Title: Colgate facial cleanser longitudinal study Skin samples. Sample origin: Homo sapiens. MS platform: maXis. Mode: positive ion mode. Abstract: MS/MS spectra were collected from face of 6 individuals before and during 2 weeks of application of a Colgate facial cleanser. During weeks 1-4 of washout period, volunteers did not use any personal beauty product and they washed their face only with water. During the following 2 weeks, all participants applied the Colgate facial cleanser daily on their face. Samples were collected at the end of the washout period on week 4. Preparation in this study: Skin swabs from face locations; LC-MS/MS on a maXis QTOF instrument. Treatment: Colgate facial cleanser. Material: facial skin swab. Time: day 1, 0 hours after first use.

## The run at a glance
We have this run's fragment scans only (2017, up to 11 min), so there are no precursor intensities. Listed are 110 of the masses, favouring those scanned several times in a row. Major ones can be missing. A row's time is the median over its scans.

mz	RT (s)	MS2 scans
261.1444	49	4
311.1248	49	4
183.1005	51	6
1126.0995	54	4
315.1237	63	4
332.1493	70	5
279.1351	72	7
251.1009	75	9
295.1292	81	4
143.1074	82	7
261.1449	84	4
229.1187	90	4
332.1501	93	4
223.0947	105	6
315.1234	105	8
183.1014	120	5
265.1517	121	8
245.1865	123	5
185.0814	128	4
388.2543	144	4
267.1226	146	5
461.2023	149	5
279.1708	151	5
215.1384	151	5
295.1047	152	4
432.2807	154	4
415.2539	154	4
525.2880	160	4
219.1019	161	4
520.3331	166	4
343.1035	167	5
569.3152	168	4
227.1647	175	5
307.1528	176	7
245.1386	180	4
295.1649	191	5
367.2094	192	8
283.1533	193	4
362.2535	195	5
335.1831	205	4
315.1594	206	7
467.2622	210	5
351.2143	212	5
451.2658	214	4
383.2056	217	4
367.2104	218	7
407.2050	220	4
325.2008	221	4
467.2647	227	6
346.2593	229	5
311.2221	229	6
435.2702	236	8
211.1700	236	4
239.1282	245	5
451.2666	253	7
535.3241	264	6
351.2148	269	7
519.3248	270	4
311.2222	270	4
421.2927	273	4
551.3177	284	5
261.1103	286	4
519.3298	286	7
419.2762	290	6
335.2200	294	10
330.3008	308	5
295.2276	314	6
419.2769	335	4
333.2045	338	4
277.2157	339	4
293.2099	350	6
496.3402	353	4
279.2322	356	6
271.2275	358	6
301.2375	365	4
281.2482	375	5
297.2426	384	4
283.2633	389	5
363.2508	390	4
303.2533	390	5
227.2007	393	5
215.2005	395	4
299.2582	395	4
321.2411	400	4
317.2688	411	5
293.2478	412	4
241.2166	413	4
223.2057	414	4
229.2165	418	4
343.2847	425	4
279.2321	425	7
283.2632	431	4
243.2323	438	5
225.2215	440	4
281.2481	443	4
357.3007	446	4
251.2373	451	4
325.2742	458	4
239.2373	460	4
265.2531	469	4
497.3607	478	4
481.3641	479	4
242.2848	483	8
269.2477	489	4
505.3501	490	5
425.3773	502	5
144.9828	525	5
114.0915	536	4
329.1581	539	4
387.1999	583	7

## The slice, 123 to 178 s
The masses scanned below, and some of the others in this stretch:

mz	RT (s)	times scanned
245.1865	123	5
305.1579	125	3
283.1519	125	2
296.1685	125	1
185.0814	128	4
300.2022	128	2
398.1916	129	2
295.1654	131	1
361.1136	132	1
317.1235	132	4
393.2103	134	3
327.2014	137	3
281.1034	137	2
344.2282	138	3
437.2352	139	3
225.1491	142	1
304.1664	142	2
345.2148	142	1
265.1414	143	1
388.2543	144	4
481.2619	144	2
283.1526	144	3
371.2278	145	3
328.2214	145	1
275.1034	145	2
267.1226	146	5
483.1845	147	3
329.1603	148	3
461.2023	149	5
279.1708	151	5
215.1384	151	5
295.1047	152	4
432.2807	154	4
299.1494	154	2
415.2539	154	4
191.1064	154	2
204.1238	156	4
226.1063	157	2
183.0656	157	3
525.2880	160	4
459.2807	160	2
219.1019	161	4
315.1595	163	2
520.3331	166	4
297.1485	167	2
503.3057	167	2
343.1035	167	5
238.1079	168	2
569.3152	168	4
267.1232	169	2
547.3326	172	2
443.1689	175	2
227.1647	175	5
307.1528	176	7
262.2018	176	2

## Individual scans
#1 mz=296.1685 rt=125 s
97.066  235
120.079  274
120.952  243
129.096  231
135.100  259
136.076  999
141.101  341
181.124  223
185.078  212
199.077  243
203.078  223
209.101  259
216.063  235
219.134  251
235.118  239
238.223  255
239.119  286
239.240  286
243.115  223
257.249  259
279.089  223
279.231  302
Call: Fragments with one fitting formula: 136.076 C8H10NO+, 135.100 C6H15O3+, 97.066 C6H9O+. Commonly read as 136.076 (tyrosine immonium), though other structures fit. No formula scored well. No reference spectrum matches.

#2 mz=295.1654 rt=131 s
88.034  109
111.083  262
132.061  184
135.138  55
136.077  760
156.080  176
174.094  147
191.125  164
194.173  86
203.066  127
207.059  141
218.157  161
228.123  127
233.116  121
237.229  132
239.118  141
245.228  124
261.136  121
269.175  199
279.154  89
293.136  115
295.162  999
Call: Composition C15H23N2O4+; not identified further. A better scan would help confirm this.

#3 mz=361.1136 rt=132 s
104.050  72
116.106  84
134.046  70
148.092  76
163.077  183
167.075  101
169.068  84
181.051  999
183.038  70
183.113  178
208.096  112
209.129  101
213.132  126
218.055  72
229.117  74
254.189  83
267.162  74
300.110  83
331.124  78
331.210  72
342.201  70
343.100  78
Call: Tentative composition C15H21O10+. A better scan would help confirm this.

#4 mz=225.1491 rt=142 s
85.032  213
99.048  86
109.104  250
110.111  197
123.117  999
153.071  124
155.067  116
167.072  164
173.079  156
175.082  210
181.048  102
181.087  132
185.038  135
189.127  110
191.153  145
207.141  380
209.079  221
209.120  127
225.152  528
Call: Losses from the precursor: 2 H2O to 189.127. Fragments with one fitting formula: 123.117 C9H15+. No formula scored well. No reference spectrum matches.

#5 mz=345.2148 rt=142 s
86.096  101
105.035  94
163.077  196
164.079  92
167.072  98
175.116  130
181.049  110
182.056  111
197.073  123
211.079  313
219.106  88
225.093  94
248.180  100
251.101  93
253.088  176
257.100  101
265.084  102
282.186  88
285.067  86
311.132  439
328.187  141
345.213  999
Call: Losses from the precursor: NH3 to 328.187. Fragments with one fitting formula: 86.096 C5H12N+. Commonly read as 86.096 (leucine or isoleucine immonium), though other structures fit. No formula scored well. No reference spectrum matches.

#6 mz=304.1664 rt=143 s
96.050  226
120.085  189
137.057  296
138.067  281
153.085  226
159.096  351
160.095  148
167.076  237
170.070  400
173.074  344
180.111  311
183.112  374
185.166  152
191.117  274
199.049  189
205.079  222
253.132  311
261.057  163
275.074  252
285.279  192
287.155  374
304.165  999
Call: Tentative composition C16H22N3O3+. A better scan would help confirm this.

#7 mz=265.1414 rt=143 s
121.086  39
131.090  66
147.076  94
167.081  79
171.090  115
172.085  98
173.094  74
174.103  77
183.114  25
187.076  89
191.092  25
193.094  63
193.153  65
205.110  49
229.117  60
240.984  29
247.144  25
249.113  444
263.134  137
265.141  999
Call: Tentative composition C15H21O4+. A better scan would help confirm this.

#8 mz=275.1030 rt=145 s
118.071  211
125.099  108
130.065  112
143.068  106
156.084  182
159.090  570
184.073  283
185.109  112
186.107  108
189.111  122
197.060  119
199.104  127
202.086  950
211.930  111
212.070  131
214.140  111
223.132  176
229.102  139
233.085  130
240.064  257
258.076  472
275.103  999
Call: Tentative composition C14H15N2O4+.
Peak formulas, by exact mass:
- 130.065 C9H8N+ loss of C5H7NO4
- 159.090 C10H11N2+ loss of C4H4O4
- 197.060 C13H9O2+ loss of CH6N2O2
- 202.086 C12H12NO2+ loss of C2H3NO2
- 212.070 C13H10NO2+ loss of CH5NO2
- 240.064 C14H10NO3+ loss of H2O + NH3
- 258.076 C14H12NO4+ loss of NH3
- 275.103 precursor

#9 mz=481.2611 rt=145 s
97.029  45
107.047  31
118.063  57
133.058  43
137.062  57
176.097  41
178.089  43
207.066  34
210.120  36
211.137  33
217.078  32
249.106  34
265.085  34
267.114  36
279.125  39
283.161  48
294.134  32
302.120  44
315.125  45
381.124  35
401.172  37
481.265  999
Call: Composition C20H42NaO11+; not identified further. Another ion of the same compound would help confirm this.

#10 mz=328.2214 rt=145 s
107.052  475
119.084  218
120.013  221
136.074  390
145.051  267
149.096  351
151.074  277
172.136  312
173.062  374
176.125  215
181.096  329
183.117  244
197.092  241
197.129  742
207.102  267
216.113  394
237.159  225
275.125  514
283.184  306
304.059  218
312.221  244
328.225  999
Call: Losses from the precursor: C3H9NO2 to 237.159. No formula scored well. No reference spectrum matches.

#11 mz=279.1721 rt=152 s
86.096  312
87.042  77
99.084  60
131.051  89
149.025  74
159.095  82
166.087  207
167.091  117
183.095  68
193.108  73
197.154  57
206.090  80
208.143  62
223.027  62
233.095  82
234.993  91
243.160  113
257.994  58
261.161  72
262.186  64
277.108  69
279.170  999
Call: Composition C15H23N2O3+; not identified further. A better scan would help confirm this.

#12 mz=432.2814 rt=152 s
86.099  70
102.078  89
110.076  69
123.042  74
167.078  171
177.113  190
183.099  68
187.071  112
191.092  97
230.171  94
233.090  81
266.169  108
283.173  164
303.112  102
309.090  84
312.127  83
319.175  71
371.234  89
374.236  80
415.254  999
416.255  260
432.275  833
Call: Losses from the precursor: NH3 to 415.254. No formula scored well. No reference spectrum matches.

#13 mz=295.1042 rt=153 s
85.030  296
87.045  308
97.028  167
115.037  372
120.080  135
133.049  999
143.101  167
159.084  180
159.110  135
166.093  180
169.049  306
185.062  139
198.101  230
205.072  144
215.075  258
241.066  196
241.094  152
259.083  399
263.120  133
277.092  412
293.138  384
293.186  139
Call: Losses from the precursor: 2 H2O to 259.083. Fragments with one fitting formula: 120.080 C8H10N+, 87.045 C4H7O2+. No formula scored well. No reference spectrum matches.

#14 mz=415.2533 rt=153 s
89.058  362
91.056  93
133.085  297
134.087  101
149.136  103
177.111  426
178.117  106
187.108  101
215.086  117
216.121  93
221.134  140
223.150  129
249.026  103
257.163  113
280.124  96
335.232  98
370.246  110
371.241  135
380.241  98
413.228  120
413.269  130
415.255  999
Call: Composition C18H39O10+; not identified further. A better scan would help confirm this.

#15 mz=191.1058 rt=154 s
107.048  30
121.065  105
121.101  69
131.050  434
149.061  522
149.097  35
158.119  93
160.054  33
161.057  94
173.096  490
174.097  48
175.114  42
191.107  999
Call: Composition C12H15O2+; not identified further. May be an in-source fragment.
Peak formulas, by exact mass:
- 107.048 C7H7O+ loss of C5H8O
- 121.065 C8H9O+ loss of C4H6O
- 121.101 C9H13+ loss of C3H2O2
- 131.050 C9H7O+ loss of C3H8O
- 149.061 C9H9O2+ loss of C3H6
- 173.096 C12H13O+ loss of H2O
- 191.107 precursor

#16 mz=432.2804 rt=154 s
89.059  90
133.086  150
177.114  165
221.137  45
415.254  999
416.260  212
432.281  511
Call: [M+NH4]+ of C18H38O10, probably Nonaethylene glycol, OCCOCCOCCOCCOCCOCCOCCOCCOCCO.
Candidates for C18H38O10 [M+NH4]+, with the chance of each:
- 0.85 Nonaethylene glycol, OCCOCCOCCOCCOCCOCCOCCOCCOCCO
- 0.15 none of these
Peak formulas, by exact mass:
- 89.059 C4H9O2+
- 133.086 C6H13O3+
- 221.137 C10H21O5+
- 415.254 C18H39O10+ loss of NH3
- 432.281 precursor

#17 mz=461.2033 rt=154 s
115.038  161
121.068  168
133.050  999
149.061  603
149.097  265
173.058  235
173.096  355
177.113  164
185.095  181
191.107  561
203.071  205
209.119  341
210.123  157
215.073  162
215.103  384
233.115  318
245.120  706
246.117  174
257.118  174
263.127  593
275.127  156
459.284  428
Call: [M+H]+ of C21H32O11; probably CC(CCc1ccc(O)cc1)OC1OC(COC2OCC(O)(CO)C2O)C(O)C(O)C1O or a near isomer.

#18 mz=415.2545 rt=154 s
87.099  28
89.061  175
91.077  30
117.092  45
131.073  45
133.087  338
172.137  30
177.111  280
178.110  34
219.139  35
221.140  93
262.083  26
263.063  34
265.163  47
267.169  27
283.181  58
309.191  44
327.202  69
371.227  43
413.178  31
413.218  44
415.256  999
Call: Appears at about the same time as scan 16, and the two masses fit one molecule, C18H38O10, as [M+NH4]+ there and [M+H]+ here. That would make the ion C18H39O10+.
Peak formulas, by exact mass:
- 89.061 C4H9O2+
- 177.111 C8H17O4+
- 219.139 C14H19O2+
- 265.163 C12H25O6+ loss of C6H14O4
- 309.191 C14H29O7+ loss of C4H10O3
- 327.202 C14H31O8+ loss of C4H8O2
- 371.227 C16H35O9+ loss of C2H4O
- 415.256 precursor

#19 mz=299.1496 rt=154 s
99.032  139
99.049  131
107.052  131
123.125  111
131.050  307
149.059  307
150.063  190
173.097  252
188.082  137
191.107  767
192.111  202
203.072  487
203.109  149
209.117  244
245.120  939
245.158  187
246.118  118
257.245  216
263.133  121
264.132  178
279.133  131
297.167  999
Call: Tentative composition C15H23O6+. A better scan would help confirm this.

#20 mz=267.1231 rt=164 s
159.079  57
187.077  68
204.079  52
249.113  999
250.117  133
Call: Ion C14H19O5+, likely [M+H]+ of C14H18O5; structure open.
Peak formulas, by exact mass:
- 159.079 C11H11O+ loss of C3H8O4
- 249.113 C14H17O4+ loss of H2O

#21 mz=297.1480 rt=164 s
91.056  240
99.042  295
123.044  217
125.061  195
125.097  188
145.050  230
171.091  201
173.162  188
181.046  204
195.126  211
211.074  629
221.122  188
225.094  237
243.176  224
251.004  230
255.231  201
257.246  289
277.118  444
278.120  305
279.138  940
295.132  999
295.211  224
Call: Tentative composition C19H21O3+. Much of the strong signal is not assigned to this ion.

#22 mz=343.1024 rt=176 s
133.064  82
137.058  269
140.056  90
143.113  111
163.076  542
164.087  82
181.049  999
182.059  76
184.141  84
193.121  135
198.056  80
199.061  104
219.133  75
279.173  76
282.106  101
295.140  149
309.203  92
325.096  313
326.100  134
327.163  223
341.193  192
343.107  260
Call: Tentative composition C15H19O9+. A better scan would help confirm this.
Peak formulas, by exact mass:
- 133.064 C9H9O+
- 137.058 C8H9O2+
- 163.076 C10H11O2+ loss of C5H8O7
- 181.049 C9H9O4+ loss of C6H10O5
- 193.121 C12H17O2+ loss of C3H2O7
- 199.061 C9H11O5+ loss of C6H8O4

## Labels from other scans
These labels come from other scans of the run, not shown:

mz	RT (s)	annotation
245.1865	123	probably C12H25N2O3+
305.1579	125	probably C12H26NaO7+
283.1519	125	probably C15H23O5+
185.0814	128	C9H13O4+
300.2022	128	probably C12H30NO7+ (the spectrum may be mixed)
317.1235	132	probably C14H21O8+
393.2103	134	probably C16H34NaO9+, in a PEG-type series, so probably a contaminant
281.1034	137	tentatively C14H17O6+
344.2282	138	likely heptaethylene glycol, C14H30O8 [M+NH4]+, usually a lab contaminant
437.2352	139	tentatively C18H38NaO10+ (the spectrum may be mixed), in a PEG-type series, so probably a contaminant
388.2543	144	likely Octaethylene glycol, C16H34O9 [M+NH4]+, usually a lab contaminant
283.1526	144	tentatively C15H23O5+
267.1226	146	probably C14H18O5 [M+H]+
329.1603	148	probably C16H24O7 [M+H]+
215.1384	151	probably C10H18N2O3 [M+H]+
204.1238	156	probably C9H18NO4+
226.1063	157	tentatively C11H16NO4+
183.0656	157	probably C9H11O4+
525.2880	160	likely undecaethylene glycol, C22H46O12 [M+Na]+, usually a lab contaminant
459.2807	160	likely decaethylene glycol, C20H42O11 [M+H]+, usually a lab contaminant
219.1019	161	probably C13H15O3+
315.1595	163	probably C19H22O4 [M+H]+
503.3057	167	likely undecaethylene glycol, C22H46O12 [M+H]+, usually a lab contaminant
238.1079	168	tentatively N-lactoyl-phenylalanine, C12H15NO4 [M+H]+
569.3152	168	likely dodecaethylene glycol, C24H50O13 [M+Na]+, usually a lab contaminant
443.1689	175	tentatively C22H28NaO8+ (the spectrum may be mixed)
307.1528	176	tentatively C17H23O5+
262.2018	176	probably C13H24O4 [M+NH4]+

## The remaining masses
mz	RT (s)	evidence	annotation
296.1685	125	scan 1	not assigned
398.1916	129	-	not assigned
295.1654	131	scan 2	probably C15H23N2O4+
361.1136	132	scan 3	tentatively C15H21O10+
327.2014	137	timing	probably [M+H]+ of the molecule that gives 344.2282 (likely heptaethylene glycol), usually a lab contaminant
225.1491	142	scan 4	not assigned
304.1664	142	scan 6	tentatively C16H22N3O3+
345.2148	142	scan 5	not assigned
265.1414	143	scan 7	tentatively C15H21O4+
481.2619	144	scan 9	probably C20H42NaO11+, in a PEG-type series, so probably a contaminant
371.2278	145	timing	probably [M+H]+ of the molecule that gives 388.2543 (likely Octaethylene glycol), usually a lab contaminant
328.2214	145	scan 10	not assigned
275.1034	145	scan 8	tentatively C14H15N2O4+
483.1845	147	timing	probably [M+Na]+ of the molecule that gives 461.2023 (C21H32O11)
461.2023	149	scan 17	likely CC(CCc1ccc(O)cc1)OC1OC(COC2OCC(O)(CO)C2O)C(O)C(O)C1O or an isomer, C21H32O11 [M+H]+
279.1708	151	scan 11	probably C15H23N2O3+
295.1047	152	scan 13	not assigned
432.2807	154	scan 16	likely Nonaethylene glycol, C18H38O10 [M+NH4]+, usually a lab contaminant
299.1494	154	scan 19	tentatively C15H23O6+
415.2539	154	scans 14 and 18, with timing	probably [M+H]+ of the molecule that gives 432.2807 (likely Nonaethylene glycol), usually a lab contaminant
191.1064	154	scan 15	C12H15O2+
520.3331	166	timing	probably [M+NH4]+ of the molecule that gives 503.3057 (likely undecaethylene glycol), usually a lab contaminant
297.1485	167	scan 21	tentatively C19H21O3+ (the spectrum may be mixed)
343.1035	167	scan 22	tentatively C15H19O9+
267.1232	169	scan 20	probably C14H18O5 [M+H]+
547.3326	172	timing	probably [M+H]+ of the molecule that gives 569.3152 (likely dodecaethylene glycol), usually a lab contaminant
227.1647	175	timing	probably [M+H-H2O]+ of the molecule that gives 262.2018 (C13H24O4)

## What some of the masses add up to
- At 138 s, 2 masses probably come from one molecule, likely heptaethylene glycol (C14H30O8), usually a lab contaminant: 344.2282 [M+NH4]+ and 327.2014 [M+H]+.
- At 144 s, 2 masses probably come from one molecule, likely Octaethylene glycol (C16H34O9), usually a lab contaminant: 388.2543 [M+NH4]+ and 371.2278 [M+H]+.
- At 149 s, 2 masses probably come from one molecule, likely CC(CCc1ccc(O)cc1)OC1OC(COC2OCC(O)(CO)C2O)C(O)C(O)C1O or an isomer (C21H32O11): 461.2023 [M+H]+ and 483.1845 [M+Na]+.
- At 154 s, 2 masses probably come from one molecule, likely Nonaethylene glycol (C18H38O10), usually a lab contaminant: 432.2807 [M+NH4]+ and 415.2539 [M+H]+.
- At 167 s, 2 masses probably come from one molecule, likely undecaethylene glycol (C22H46O12), usually a lab contaminant: 503.3057 [M+H]+ and 520.3331 [M+NH4]+.
- At 168 s, 2 masses probably come from one molecule, likely dodecaethylene glycol (C24H50O13), usually a lab contaminant: 569.3152 [M+Na]+ and 547.3326 [M+H]+.
- At 176 s, 2 masses probably come from one molecule, C13H24O4: 262.2018 [M+NH4]+ and 227.1647 [M+H-H2O]+.